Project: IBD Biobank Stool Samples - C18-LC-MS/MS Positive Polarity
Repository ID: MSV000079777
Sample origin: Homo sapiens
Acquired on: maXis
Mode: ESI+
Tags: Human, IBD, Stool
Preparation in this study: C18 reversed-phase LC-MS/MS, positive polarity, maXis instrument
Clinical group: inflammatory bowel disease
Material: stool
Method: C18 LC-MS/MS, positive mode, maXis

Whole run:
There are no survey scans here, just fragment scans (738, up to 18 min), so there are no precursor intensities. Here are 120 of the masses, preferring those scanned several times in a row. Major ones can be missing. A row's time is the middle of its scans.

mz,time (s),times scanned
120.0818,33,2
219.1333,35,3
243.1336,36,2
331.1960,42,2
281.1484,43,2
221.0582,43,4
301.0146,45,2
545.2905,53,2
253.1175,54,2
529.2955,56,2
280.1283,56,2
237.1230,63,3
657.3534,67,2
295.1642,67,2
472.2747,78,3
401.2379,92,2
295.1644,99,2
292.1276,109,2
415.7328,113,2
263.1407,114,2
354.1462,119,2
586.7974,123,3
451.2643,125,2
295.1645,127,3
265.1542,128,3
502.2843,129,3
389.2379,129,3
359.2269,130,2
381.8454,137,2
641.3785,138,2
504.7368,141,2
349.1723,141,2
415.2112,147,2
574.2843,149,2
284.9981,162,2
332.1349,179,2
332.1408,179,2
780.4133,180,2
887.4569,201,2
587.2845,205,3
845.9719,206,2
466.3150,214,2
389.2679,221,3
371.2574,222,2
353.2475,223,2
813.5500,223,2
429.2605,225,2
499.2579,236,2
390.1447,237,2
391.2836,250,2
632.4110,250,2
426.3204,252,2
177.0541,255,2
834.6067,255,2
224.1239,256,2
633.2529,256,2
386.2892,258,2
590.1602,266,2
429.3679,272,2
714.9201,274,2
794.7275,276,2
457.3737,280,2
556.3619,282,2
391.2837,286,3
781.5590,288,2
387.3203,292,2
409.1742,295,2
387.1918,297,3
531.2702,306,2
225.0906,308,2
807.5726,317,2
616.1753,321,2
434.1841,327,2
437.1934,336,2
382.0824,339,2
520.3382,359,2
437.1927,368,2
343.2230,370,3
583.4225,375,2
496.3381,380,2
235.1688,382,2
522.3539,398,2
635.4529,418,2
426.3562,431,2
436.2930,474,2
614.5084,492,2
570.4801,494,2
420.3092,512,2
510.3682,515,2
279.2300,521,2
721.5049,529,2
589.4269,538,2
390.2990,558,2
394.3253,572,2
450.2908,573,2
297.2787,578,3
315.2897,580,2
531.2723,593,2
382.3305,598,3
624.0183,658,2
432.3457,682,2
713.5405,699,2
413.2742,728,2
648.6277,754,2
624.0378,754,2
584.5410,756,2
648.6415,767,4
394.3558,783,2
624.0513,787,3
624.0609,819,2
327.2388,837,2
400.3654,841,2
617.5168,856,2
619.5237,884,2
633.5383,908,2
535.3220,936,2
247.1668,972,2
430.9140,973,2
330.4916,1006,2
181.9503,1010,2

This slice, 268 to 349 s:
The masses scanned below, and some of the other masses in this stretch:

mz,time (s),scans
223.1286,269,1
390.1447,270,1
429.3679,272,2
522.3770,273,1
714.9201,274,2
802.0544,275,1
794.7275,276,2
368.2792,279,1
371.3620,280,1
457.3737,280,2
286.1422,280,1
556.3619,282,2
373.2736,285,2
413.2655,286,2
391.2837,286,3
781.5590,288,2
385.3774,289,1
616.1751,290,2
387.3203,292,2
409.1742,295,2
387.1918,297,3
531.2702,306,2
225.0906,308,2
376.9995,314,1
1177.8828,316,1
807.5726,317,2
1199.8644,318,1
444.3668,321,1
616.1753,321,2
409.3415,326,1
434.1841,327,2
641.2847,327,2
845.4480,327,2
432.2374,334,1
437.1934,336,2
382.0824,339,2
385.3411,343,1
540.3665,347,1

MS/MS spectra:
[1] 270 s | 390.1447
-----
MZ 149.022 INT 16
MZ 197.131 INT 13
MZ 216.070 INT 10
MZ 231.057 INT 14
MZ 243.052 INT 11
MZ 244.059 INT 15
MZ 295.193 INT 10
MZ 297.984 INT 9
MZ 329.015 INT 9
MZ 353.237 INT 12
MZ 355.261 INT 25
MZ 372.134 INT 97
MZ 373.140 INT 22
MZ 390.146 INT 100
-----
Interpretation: [M+H]+ of C19H20FN3O5; a weak lead is COc1c(N2CCC(=NO)CC2)c(F)cc2c(=O)c(C(=O)O)cn(C3CC3)c12 or something close to it. Estimated probability 0.56.
Candidates for C19H20FN3O5 [M+H]+, with the chance of each:
  COc1c(N2CCC(=NO)CC2)c(F)cc2c(=O)c(C(=O)O)cn(C3CC3)c12: 45%
  not listed: 55%
Peaks:
  197.131: C15H17+
  231.057: C12H8FN2O2+
  243.052: C13H9NO4+•
  244.059: C13H10NO4+
  372.134: C19H19FN3O4+ (H2O lost)
  390.146: C19H21FN3O5+ precursor

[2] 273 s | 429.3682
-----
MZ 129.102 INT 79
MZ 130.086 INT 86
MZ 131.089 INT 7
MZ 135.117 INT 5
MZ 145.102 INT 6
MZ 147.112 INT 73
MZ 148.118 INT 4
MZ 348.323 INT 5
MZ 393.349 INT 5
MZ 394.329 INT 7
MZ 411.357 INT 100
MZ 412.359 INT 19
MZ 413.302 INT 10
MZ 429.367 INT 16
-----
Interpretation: Ion C24H49N2O4+, likely [M+H]+ of C24H48N2O4; structure open. Estimated probability 0.97.
Candidates for C24H48N2O4 [M+H]+, with the chance of each:
  6-amino-2-(12-hydroxyoctadecanoylamino)hexanoic acid, CCCCCCC(O)CCCCCCCCCCC(=O)NC(CCCCN)C(=O)O: 18%
  CCCCCCCCCCCCCCCC(O)CC(=O)NC(CCCCN)C(=O)O (in silico): 16%
  not listed: 66%
Peaks:
  129.102: C6H13N2O+
  130.086: C6H12NO2+
  135.117: C10H15+
  145.102: C11H13+
  147.112: C6H15N2O2+
  411.357: C24H47N2O3+ (H2O lost)
  429.367: C24H49N2O4+ precursor

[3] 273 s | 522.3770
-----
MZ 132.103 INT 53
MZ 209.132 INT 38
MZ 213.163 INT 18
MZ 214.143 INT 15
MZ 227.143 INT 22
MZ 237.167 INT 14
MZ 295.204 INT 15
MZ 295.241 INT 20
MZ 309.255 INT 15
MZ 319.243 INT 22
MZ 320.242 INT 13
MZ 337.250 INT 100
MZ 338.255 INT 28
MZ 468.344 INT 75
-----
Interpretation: Composition C30H52NO6+; not identified further.

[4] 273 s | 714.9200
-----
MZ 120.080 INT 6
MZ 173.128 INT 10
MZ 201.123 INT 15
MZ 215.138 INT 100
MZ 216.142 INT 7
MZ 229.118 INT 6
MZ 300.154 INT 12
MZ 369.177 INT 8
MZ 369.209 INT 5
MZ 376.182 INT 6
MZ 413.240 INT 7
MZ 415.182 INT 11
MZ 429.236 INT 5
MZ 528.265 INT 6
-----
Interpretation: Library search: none. No formula scored well. Fragments with one fitting formula: 173.128 C8H17N2O2+, 120.080 C8H10N+.

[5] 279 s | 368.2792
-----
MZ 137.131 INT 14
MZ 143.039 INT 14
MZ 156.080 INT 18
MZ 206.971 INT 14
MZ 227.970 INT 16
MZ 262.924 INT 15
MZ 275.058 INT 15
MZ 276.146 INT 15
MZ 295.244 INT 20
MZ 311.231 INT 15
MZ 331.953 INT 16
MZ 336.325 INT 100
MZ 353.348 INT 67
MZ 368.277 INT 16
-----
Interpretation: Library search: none. No formula scored well. Fragments with one fitting formula: 156.080 C11H10N+, 137.131 C10H17+.

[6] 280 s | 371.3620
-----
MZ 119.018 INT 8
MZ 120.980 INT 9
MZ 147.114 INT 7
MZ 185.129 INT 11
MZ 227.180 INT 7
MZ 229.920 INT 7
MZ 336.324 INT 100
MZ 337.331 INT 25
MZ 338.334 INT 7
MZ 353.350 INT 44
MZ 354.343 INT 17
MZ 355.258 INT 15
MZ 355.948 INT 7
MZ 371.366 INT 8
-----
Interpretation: Ion formula probably C22H47N2O2+. Estimated probability 0.82.
Peaks:
  336.324: C22H42NO+ (H2O + NH3 lost)
  353.350: C22H45N2O+ (H2O lost)
  371.366: C22H47N2O2+ precursor

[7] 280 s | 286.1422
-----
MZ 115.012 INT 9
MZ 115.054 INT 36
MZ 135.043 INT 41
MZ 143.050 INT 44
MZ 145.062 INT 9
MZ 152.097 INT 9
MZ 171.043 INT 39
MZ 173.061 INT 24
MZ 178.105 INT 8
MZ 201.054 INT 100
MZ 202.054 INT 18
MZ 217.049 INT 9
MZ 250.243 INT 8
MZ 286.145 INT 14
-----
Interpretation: Composition C17H20NO3+; not identified further. A better scan would help confirm this. Estimated probability 0.97.
Peaks:
  115.054: C9H7+
  135.043: C8H7O2+
  143.050: C10H7O+
  171.043: C11H7O2+
  201.054: C12H9O3+ (C5H11N lost)
  286.145: C17H20NO3+ precursor

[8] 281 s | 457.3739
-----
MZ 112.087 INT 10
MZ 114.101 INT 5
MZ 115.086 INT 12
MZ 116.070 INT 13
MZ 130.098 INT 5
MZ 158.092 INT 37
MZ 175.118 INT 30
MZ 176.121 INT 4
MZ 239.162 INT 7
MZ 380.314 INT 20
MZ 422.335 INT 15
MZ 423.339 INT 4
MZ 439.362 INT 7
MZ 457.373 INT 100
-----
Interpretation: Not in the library, but it fragments like FA 18:1 amide of arginine offset by +18.0106 = +H2O. That gives C24H49N4O4+. Likely change: water added: a hydrated form, or a less dehydrated ion of the same compound. The formula is firmer than the structure.
Peaks:
  112.087: C5H10N3+
  114.101: C5H12N3+
  115.086: C5H11N2O+
  116.070: C5H10NO2+
  158.092: C6H12N3O2+
  175.118: C6H15N4O2+
  380.314: C23H42NO3+ (CH7N3O lost)
  422.335: C24H44N3O3+ (H2O + NH3 lost)
  439.362: C24H47N4O3+ (H2O lost)
  457.373: C24H49N4O4+ precursor

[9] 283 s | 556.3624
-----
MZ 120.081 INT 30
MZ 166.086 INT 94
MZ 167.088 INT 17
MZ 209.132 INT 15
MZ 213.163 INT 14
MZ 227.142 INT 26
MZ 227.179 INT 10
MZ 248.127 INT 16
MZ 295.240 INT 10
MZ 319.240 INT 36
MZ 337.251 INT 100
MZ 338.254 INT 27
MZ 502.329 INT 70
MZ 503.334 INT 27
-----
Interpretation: Phe-CA, C33H49NO6, [M+H]+, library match (level 2). SMILES CC(CCC(=O)NC(Cc1ccccc1)C(=O)O)C1CCC2C3C(O)CC4CC(O)CCC4(C)C3CC(O)C12C.
Peaks:
  120.081: C8H10N+ phenylalanine immonium
  166.086: C9H12NO2+ (*NC(Cc1ccccc1)C(=O)O)
  209.132: C16H17+
  213.163: C16H21+
  227.142: C16H19O+
  227.179: C17H23+
  248.127: C14H18NO3+ (*C(C)CCC(=O)NC(Cc1ccccc1)C(=O)O)
  319.240: C24H31+
  337.251: C24H33O+
  502.329: C33H44NO3+ (3 H2O lost)

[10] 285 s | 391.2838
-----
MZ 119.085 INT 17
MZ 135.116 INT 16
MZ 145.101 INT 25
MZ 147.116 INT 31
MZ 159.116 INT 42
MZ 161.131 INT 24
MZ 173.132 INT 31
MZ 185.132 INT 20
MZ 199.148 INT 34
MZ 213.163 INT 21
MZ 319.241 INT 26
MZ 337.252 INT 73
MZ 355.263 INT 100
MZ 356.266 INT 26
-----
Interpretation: Composition C24H39O4+; not identified further. Possibly formed in the source. Estimated probability 1.00.
Peaks:
  119.085: C9H11+
  135.116: C10H15+
  145.101: C11H13+
  147.116: C11H15+
  159.116: C12H15+
  161.131: C12H17+
  173.132: C13H17+
  185.132: C14H17+
  199.148: C15H19+
  213.163: C16H21+
  319.241: C24H31+
  337.252: C24H33O+ (3 H2O lost)
  355.263: C24H35O2+ (2 H2O lost)

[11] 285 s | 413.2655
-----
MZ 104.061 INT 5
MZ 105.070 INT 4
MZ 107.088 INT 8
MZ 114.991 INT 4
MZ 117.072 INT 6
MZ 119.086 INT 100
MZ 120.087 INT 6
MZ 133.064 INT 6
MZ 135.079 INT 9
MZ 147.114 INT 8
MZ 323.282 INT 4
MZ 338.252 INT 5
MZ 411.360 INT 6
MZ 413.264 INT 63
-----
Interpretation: Ion formula probably C24H38NaO4+. Estimated probability 0.57.
Peaks:
  105.070: C8H9+
  119.086: C9H11+
  133.064: C9H9O+
  135.079: C9H11O+
  413.264: C24H38NaO4+ precursor

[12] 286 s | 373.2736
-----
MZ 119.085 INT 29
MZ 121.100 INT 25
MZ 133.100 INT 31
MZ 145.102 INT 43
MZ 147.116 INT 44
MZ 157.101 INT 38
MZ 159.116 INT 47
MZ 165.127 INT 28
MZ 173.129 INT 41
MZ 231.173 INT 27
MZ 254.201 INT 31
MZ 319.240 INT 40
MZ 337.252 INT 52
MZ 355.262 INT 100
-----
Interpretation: Composition C24H37O3+; not identified further. Possibly formed in the source. Estimated probability 0.99.
Peaks:
  119.085: C9H11+
  133.100: C10H13+
  145.102: C11H13+
  147.116: C11H15+
  157.101: C12H13+
  159.116: C12H15+
  165.127: C11H17O+
  231.173: C16H23O+
  254.201: C19H26+•
  319.240: C24H31+ (3 H2O lost)
  337.252: C24H33O+ (2 H2O lost)
  355.262: C24H35O2+ (H2O lost)

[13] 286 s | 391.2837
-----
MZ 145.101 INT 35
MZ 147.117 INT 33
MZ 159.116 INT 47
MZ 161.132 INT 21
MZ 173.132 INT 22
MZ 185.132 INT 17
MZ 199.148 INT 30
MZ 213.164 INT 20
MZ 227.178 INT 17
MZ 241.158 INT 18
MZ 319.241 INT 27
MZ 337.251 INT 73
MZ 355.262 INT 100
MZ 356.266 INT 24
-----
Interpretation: Composition C24H39O4+; not identified further. Estimated probability 1.00. Likely class: Steroids and steroid derivatives. Possibly formed in the source.
Peaks:
  145.101: C11H13+
  147.117: C11H15+
  159.116: C12H15+
  161.132: C12H17+
  173.132: C13H17+
  185.132: C14H17+
  199.148: C15H19+
  213.164: C16H21+
  227.178: C17H23+
  319.241: C24H31+
  337.251: C24H33O+ (3 H2O lost)
  355.262: C24H35O2+ (2 H2O lost)

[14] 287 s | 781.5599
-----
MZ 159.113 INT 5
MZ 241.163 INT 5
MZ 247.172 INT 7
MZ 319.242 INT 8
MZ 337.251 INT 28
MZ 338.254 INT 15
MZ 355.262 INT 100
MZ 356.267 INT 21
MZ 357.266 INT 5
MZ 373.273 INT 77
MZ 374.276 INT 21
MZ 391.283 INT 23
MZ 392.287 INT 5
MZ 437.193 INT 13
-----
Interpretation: Composition C48H77O8+; not identified further. Estimated probability 1.00. Likely class: Steroids and steroid derivatives.
Peaks:
  319.242: C24H31+
  337.251: C24H33O+
  355.262: C24H35O2+
  373.273: C24H37O3+
  391.283: C24H39O4+

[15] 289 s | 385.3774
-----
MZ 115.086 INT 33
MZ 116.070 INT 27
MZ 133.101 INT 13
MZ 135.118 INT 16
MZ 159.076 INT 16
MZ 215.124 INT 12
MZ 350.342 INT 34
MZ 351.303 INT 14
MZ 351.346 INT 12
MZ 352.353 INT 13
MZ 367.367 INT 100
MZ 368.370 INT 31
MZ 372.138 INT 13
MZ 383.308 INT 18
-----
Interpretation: Ion formula probably C23H49N2O2+.

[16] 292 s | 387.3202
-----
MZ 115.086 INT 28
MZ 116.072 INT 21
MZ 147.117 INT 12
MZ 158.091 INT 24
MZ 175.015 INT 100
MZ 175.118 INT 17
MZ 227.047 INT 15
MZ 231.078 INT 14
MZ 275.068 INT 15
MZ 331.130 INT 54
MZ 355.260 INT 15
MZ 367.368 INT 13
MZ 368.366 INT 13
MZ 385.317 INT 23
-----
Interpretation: Ion formula probably C21H43N2O4+. The call may need more than this one scan. Some main peaks are unassigned, so the spectrum may be mixed.

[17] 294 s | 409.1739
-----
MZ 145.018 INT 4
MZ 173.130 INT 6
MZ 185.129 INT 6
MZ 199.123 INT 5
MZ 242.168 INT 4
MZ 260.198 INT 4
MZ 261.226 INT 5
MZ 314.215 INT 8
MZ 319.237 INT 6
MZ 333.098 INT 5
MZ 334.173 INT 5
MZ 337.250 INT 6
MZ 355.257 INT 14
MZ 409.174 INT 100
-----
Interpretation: Ion formula probably C21H26N2NaO5+. This ion alone may not settle the call.

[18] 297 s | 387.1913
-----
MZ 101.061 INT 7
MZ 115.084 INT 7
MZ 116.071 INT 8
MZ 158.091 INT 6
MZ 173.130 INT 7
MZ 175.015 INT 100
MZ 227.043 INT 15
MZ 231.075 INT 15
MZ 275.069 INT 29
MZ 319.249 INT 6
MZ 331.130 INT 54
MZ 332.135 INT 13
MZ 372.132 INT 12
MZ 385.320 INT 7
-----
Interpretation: Ion formula probably C21H27N2O5+. A better scan would help confirm this.

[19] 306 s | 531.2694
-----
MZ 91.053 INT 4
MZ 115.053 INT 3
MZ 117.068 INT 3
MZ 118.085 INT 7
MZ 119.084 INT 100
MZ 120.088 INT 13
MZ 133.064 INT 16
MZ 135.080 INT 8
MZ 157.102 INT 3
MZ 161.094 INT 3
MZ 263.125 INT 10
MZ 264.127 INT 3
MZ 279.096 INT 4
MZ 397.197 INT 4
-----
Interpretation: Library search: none. No formula scored well. Fragments with one fitting formula: 119.084 C9H11+, 118.085 C5H12NO2+.

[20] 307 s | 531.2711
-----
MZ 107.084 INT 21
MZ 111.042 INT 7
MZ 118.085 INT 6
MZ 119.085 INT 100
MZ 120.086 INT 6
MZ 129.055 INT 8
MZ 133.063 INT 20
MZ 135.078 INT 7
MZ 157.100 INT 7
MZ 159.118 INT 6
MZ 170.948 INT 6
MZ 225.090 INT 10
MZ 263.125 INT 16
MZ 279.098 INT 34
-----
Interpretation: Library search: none. No formula scored well. Fragments with one fitting formula: 129.055 C6H9O3+, 119.085 C9H11+, 118.085 C5H12NO2+.

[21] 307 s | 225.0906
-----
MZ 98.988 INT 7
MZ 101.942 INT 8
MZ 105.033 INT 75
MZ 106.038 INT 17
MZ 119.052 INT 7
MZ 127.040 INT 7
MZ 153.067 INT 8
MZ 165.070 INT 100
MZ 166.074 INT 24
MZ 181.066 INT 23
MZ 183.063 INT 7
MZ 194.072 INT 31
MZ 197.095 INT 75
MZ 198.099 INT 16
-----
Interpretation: Composition C15H13O2+; not identified further. Estimated probability 0.98.
Candidates, with the chance of each:
  methyl 2-hydroxy-2,2-diphenylacetate, COC(=O)C(O)(c1ccccc1)c1ccccc1 as [M+H-H2O]+: 7%
  7-methoxy-1a,9b-dihydrophenanthro[9,10-b]oxirene, COc1ccc2c(c1)-c1ccccc1C1OC21 as [M+H]+: 3%
  not listed: 90%
Peaks:
  105.033: C7H5O+
  165.070: C13H9+ (C2H4O2 lost)
  194.072: C14H10O+•
  197.095: C14H13O+ (CO lost)

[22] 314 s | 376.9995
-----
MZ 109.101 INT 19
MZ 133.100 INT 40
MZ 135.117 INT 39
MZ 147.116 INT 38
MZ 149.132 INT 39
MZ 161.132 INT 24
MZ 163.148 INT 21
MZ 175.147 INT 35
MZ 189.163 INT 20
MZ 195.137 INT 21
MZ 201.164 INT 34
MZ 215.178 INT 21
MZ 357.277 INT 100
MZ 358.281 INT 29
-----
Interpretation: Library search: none. No formula scored well. Fragments with one fitting formula: 163.148 C12H19+, 161.132 C12H17+, 149.132 C11H17+, 147.116 C11H15+, 135.117 C10H15+, 133.100 C10H13+, 109.101 C8H13+.

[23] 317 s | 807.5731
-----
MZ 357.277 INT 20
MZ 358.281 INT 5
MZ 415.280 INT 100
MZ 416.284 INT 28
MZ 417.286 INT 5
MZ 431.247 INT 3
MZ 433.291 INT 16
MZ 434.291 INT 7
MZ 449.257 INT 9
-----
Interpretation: Composition C48H80NaO8+; not identified further. Estimated probability 1.00. Likely class: Steroids and steroid derivatives.
Peaks:
  415.280: C24H40NaO4+
  433.291: C24H42NaO5+

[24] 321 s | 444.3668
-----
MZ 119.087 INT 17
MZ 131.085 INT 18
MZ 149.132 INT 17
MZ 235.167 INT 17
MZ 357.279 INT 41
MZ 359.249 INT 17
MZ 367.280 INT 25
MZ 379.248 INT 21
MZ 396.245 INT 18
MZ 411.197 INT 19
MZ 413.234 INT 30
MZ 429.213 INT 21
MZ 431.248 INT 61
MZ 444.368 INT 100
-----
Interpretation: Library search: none. No formula scored well. Fragments with one fitting formula: 149.132 C11H17+, 131.085 C10H11+.

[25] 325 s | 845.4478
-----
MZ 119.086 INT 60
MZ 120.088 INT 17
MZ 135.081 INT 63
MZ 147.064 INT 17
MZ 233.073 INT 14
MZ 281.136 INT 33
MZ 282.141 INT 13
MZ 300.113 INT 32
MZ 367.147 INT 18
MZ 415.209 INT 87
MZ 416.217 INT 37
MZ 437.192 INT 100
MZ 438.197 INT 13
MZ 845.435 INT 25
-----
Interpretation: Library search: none. No formula scored well. Fragments with one fitting formula: 135.081 C9H11O+, 119.086 C9H11+.

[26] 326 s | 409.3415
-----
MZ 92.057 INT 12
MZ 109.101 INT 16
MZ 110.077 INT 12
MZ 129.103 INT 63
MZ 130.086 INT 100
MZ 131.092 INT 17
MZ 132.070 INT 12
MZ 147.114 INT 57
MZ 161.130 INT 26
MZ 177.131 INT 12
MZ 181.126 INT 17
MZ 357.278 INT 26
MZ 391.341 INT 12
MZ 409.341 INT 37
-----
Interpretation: Likely the lipid FA 18:2 amide of lysine (C24H44N2O3, [M+H]+).

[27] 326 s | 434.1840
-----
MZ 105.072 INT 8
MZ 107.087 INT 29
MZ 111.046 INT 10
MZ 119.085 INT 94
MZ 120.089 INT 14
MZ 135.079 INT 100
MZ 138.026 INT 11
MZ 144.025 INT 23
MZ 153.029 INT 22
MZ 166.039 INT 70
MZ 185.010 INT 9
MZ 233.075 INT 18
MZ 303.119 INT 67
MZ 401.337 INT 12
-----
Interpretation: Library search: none. No formula scored well. Fragments with one fitting formula: 153.029 C6H5N2O3+, 119.085 C9H11+.

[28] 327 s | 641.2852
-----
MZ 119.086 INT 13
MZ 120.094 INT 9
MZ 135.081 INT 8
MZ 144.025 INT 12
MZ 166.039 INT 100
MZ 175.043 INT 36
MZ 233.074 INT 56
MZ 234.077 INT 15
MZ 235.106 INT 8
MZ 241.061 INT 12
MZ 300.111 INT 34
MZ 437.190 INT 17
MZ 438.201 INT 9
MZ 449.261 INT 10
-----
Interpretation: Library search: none. No formula scored well. Fragments with one fitting formula: 135.081 C9H11O+, 119.086 C9H11+.

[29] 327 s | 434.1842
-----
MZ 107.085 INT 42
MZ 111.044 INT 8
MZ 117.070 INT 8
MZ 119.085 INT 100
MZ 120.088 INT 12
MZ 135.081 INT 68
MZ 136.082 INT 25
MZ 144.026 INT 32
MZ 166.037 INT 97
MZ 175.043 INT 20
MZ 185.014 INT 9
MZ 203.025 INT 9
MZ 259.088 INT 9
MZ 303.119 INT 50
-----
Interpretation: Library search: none. No formula scored well. Fragments with one fitting formula: 135.081 C9H11O+, 119.085 C9H11+, 117.070 C9H9+, 111.044 C6H7O2+, 107.085 C8H11+.

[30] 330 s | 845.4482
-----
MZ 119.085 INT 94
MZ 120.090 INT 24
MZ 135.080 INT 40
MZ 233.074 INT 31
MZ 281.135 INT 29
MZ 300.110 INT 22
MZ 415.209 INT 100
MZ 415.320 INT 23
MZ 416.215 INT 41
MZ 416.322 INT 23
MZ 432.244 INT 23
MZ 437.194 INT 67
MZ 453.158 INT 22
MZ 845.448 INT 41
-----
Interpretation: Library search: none. No formula scored well. Fragments with one fitting formula: 135.080 C9H11O+, 119.085 C9H11+.

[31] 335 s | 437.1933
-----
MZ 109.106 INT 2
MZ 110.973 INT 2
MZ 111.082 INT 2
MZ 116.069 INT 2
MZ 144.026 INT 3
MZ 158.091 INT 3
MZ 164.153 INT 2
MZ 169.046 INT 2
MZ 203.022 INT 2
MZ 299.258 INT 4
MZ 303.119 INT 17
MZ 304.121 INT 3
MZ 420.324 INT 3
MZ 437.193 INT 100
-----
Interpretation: Ion formula probably C24H30NaO6+. A better scan would help confirm this.

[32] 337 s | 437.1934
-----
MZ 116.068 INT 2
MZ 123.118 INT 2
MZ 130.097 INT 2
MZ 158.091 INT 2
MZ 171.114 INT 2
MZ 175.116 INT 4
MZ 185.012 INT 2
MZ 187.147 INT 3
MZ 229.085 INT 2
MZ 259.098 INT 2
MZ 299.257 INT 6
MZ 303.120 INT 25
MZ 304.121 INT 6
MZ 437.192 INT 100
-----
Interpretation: Ion formula probably C24H30NaO6+. A better scan would help confirm this. Estimated probability 0.80.
Candidates for C24H30O6 [M+Na]+, with the chance of each:
  Eplerenone, COC(=O)C1CC2=CC(=O)CCC2(C)C23OC2CC2(C)C(CCC24CCC(=O)O4)C13: 19%
  Dimethyldibenzylidene sorbitol, Cc1ccc(C2OC3COC(c4ccc(C)c(C)c4)OC3C(C(O)CO)O2)cc1C: 8%
  CCc1ccc(C2OC3COC(c4ccc(CC)cc4)OC3C(C(O)CO)O2)cc1: 4%
  Cc1cc(C)cc(C2OC3COC(c4cc(C)cc(C)c4)OC3C(C(O)CO)O2)c1: 3%
  not listed: 66%
Peaks:
  187.147: C14H19+
  229.085: C14H13O3+
  303.120: C15H20NaO5+
  437.192: C24H30NaO6+ precursor

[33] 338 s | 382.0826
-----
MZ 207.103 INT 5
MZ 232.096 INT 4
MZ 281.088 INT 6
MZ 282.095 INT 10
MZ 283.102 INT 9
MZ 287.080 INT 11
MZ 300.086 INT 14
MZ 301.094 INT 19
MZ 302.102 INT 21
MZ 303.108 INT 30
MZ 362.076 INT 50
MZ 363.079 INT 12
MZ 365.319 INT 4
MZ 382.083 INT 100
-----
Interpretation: Putatively celecoxib (C17H14F3N3O2S, [M+H]+): Cc1ccc(-c2cc(C(F)(F)F)nn2-c2ccc(S(N)(=O)=O)cc2)cc1.
Peaks:
  207.103: C15H13N+•
  283.102: C17H13F2N2+ (H2FNO2S lost)
  301.094: C17H12F3N2+ (*c1ccc(-n2nc(C(F)(F)F)cc2-c2ccc(C)cc2)cc1)
  302.102: C17H13F3N2+•
  303.108: C17H14F3N2+ (*c1ccc(-n2nc(C(F)(F)F)cc2-c2ccc(C)cc2)cc1)
  362.076: C17H14F2N3O2S+ (HF lost)
  382.083: C17H15F3N3O2S+ precursor

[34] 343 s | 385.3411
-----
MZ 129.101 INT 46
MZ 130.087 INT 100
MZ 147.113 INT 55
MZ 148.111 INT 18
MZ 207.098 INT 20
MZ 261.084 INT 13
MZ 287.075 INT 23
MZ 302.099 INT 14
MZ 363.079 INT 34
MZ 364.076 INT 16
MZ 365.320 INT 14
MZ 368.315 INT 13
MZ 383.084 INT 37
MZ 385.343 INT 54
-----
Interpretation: [M+H]+ of C22H44N2O3; a weak lead is Lys-C16:0, CCCCCCCCCCCCCCCC(=O)NC(CCCCN)C(=O)O or something close to it.

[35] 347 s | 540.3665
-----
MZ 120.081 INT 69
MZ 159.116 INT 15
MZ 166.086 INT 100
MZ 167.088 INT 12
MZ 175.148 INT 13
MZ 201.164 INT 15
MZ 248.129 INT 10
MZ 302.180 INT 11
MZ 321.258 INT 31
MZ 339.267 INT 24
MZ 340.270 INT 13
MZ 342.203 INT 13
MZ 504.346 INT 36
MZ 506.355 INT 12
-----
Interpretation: Tentatively Phe-DCA, CC(CCC(=O)NC(Cc1ccccc1)C(=O)O)C1CCC2C3CCC4CC(O)CCC4(C)C3CC(O)C12C (C33H49NO5, [M+H]+). Estimated probability 0.67.
Candidates for C33H49NO5 [M+H]+, with the chance of each:
  Phe-DCA, CC(CCC(=O)NC(Cc1ccccc1)C(=O)O)C1CCC2C3CCC4CC(O)CCC4(C)C3CC(O)C12C: 67%
  Phenylalanine conjugated chenodeoxycholic acid, CC(CCC(=O)NC(Cc1ccccc1)C(=O)O)C1CCC2C3C(O)CC4CC(O)CCC4(C)C3CCC12C: 4%
  not listed: 29%
Peaks:
  120.081: C8H10N+
  159.116: C12H15+
  166.086: C9H12NO2+
  175.148: C13H19+
  321.258: C24H33+
  339.267: C24H35O+
  504.346: C33H46NO3+ (2 H2O lost)

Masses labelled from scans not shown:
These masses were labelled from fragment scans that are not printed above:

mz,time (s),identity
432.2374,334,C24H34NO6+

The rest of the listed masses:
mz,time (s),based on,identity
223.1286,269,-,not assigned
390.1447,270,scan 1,"tentatively COc1c(N2CCC(=NO)CC2)c(F)cc2c(=O)c(C(=O)O)cn(C3CC3)c12 or an isomer, C19H20FN3O5 [M+H]+"
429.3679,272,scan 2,probably C24H48N2O4 [M+H]+
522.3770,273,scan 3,probably C30H52NO6+
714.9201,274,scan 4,not assigned
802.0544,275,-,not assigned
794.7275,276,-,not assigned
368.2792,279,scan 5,not assigned
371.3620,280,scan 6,tentatively C22H47N2O2+
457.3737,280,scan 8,C24H49N4O4+
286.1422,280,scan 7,probably C17H20NO3+
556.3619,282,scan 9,"putatively Phe-CA, C33H49NO6 [M+H]+"
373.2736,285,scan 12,C24H37O3+
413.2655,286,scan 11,tentatively C24H38NaO4+
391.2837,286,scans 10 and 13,C24H39O4+
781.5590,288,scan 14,C48H77O8+
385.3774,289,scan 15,tentatively C23H49N2O2+
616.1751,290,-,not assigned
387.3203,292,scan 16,tentatively C21H43N2O4+ (the spectrum may be mixed)
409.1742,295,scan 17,tentatively C21H26N2NaO5+
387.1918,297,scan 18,tentatively C21H27N2O5+
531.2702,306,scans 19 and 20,not assigned
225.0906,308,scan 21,C15H13O2+
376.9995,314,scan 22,not assigned
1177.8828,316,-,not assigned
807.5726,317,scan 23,C48H80NaO8+
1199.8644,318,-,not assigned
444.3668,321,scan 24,not assigned
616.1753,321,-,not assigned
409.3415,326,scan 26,"likely FA 18:2 amide of lysine, C24H44N2O3 [M+H]+"
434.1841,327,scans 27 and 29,not assigned
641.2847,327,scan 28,not assigned
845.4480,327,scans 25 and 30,not assigned
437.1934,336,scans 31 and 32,tentatively C24H30NaO6+
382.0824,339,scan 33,"putatively celecoxib, C17H14F3N3O2S [M+H]+"
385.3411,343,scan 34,"tentatively Lys-C16:0 or an isomer, C22H44N2O3 [M+H]+"
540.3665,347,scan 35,"tentatively Phe-DCA, C33H49NO5 [M+H]+"